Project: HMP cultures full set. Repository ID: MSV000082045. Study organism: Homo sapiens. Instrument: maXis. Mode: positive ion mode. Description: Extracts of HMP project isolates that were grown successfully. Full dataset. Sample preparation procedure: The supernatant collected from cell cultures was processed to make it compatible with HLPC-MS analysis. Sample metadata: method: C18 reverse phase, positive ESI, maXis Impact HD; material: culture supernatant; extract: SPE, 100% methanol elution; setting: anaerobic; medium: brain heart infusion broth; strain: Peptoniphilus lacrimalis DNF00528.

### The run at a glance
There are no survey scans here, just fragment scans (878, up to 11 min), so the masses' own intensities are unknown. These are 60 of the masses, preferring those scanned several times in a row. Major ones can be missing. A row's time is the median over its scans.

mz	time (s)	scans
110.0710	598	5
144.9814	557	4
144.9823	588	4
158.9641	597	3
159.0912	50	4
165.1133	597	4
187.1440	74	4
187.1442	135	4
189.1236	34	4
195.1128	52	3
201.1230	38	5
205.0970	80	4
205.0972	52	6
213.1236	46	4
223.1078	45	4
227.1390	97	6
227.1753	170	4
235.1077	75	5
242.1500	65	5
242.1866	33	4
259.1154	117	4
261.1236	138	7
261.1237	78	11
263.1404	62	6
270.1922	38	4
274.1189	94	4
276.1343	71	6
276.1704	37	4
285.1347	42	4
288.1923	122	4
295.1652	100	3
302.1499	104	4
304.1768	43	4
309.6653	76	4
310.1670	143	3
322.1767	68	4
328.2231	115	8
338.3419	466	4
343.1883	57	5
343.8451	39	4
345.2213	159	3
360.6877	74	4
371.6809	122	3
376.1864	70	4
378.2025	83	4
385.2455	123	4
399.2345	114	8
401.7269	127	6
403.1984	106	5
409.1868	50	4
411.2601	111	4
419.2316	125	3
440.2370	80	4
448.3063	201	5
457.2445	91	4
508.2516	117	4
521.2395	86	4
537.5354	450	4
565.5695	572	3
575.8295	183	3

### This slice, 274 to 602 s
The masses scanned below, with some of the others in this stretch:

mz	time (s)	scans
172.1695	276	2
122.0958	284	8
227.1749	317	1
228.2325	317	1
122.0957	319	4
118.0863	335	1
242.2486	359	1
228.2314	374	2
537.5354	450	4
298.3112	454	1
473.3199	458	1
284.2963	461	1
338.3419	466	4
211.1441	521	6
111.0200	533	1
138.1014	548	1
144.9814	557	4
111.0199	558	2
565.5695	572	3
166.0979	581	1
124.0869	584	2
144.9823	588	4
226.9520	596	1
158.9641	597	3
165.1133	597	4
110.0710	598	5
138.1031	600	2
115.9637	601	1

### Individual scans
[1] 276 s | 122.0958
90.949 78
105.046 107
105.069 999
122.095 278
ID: Composition C8H12N+; not identified further.
Peak formulas, by exact mass:
122.095: precursor
105.069: C8H9+ (loss of NH3)

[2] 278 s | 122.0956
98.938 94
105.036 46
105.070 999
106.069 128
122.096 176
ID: Composition C8H12N+; not identified further.
Peak formulas, by exact mass:
122.096: precursor
105.070: C8H9+ (loss of NH3)

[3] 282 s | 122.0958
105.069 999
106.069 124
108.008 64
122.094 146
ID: Composition C8H12N+; not identified further.
Peak formulas, by exact mass:
105.069: C8H9+ (loss of NH3)

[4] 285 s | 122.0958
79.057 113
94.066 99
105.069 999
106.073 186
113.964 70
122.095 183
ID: Composition C8H12N+; not identified further. Class: Benzene and substituted derivatives.
Peak formulas, by exact mass:
122.095: precursor
105.069: C8H9+ (loss of NH3)
94.066: C6H8N+ (loss of C2H4)

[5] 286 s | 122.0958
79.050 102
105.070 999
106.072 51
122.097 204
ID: Composition C8H12N+; not identified further. Class: Benzene and substituted derivatives.
Peak formulas, by exact mass:
122.097: precursor
105.070: C8H9+ (loss of NH3)

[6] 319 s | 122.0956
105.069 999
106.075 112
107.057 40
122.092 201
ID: Composition C8H12N+; not identified further.
Peak formulas, by exact mass:
105.069: C8H9+ (loss of NH3)

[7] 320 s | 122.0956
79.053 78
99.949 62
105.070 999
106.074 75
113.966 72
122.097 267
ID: Composition C8H12N+; not identified further. Class: Benzene and substituted derivatives.
Peak formulas, by exact mass:
122.097: precursor
105.070: C8H9+ (loss of NH3)
79.053: C6H7+ (loss of C2H5N)

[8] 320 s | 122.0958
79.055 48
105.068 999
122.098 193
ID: Composition C8H12N+; not identified further. Class: Benzene and substituted derivatives.
Peak formulas, by exact mass:
105.068: C8H9+ (loss of NH3)
79.055: C6H7+ (loss of C2H5N)

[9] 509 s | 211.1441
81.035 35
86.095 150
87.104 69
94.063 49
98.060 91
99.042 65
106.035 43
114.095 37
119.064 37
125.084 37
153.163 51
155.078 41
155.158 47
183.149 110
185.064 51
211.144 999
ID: Composition C11H19N2O2+; not identified further. Class: Carboxylic acids and derivatives.
Chance of each structure for C11H18N2O2 [M+H]+:
Cyclo(proline-leucine), CC(C)CC1NC(=O)C2CCCN2C1=O (0.13)
CCCCC1NC(=O)C2CCCN2C1=O (0.10)
none of these (0.77)
Peak formulas, by exact mass:
211.144: precursor
183.149: C10H19N2O+ (loss of CO)
98.060: C5H8NO+
86.095: C5H12N+

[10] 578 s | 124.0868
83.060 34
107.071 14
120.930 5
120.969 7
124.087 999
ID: Composition C6H10N3+; not identified further.
Peak formulas, by exact mass:
124.087: precursor
83.060: C4H7N2+ (loss of C2H3N)

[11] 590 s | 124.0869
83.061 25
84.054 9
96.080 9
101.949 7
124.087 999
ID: Composition C6H10N3+; not identified further.
Peak formulas, by exact mass:
124.087: precursor
83.061: C4H7N2+ (loss of C2H3N)

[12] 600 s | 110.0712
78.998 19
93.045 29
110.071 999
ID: Ion C5H8N3+, likely [M+H]+ of C5H7N3; structure open.
Chance of each structure for C5H7N3 [M+H]+:
3,4-diaminopyridine, N=c1cc[nH]cc1N (0.08)
2-amino-4-methylpyrimidine, Cc1ccnc(N)n1 (0.04)
Brunfelsamidine (Pyrrole-3-carboxamidine), NC(N)=C1C=CN=C1 (0.03)
none of these (0.85)
Peak formulas, by exact mass:
110.071: precursor
93.045: C5H5N2+ (loss of NH3)

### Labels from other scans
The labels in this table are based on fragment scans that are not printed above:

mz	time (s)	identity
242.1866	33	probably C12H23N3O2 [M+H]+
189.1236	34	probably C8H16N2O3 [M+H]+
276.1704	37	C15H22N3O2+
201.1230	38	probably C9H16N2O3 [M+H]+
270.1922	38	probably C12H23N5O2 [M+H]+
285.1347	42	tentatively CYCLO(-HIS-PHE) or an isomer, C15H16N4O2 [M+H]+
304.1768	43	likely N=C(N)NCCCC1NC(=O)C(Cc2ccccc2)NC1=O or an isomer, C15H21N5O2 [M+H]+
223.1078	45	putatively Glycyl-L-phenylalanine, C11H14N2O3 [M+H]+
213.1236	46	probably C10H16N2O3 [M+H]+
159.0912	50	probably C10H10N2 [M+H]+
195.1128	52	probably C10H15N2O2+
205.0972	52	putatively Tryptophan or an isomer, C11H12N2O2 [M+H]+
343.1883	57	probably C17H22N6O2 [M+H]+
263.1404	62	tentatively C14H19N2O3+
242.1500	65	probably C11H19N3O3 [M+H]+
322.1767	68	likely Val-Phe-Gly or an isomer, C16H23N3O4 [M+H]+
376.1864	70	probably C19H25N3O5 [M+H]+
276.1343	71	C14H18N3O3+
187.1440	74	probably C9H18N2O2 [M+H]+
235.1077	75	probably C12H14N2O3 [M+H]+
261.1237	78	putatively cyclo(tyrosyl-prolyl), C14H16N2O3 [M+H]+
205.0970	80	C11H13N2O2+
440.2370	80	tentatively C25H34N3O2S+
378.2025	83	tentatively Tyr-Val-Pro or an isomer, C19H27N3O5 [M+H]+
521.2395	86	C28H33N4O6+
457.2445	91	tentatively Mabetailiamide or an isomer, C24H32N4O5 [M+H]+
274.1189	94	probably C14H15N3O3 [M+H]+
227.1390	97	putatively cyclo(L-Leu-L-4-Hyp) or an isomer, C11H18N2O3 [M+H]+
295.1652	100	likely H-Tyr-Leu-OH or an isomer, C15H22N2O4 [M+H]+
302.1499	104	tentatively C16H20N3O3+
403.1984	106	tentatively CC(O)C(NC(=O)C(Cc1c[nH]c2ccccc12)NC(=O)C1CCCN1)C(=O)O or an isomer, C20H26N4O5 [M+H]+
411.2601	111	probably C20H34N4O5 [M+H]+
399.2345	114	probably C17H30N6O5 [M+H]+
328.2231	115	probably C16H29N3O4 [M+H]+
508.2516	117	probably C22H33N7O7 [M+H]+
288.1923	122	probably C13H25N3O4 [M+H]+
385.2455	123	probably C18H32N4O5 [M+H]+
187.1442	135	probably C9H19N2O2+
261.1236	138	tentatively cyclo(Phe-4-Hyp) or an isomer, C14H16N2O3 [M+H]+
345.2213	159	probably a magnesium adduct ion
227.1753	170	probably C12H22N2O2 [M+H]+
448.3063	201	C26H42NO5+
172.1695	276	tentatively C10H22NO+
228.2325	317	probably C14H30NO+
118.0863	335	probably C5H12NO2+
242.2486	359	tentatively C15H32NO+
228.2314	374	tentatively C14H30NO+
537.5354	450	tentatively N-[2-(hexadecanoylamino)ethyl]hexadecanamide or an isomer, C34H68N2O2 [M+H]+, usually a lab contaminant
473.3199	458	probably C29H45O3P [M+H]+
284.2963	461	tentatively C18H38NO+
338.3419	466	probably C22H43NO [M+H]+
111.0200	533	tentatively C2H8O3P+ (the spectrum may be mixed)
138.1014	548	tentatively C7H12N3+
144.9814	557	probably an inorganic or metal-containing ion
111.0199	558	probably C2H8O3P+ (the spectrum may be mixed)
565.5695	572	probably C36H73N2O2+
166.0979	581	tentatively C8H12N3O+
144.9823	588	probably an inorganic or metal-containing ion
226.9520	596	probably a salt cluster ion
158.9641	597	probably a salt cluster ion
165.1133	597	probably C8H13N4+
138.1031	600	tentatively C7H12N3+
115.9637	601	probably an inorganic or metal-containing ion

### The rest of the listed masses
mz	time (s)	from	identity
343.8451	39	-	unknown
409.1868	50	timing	probably [2M+H]+ of the molecule that gives 205.0972 (putatively Tryptophan or an isomer)
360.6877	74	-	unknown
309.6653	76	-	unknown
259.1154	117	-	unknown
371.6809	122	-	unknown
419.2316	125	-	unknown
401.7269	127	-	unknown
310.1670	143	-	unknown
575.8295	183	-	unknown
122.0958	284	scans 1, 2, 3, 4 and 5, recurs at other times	C8H12N+ (perhaps background, or a peak's tail)
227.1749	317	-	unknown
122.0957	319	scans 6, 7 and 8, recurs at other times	C8H12N+ (perhaps background, or a peak's tail)
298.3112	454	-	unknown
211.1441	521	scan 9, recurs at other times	C11H19N2O2+ (perhaps background, or a peak's tail)
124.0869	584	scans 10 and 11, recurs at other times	C6H10N3+ (perhaps background, or a peak's tail)
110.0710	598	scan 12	probably C5H7N3 [M+H]+

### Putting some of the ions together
- At 52 s, 2 masses probably come from one molecule, putatively Tryptophan or an isomer (C11H12N2O2): 205.0972 [M+H]+ and 409.1868 [2M+H]+.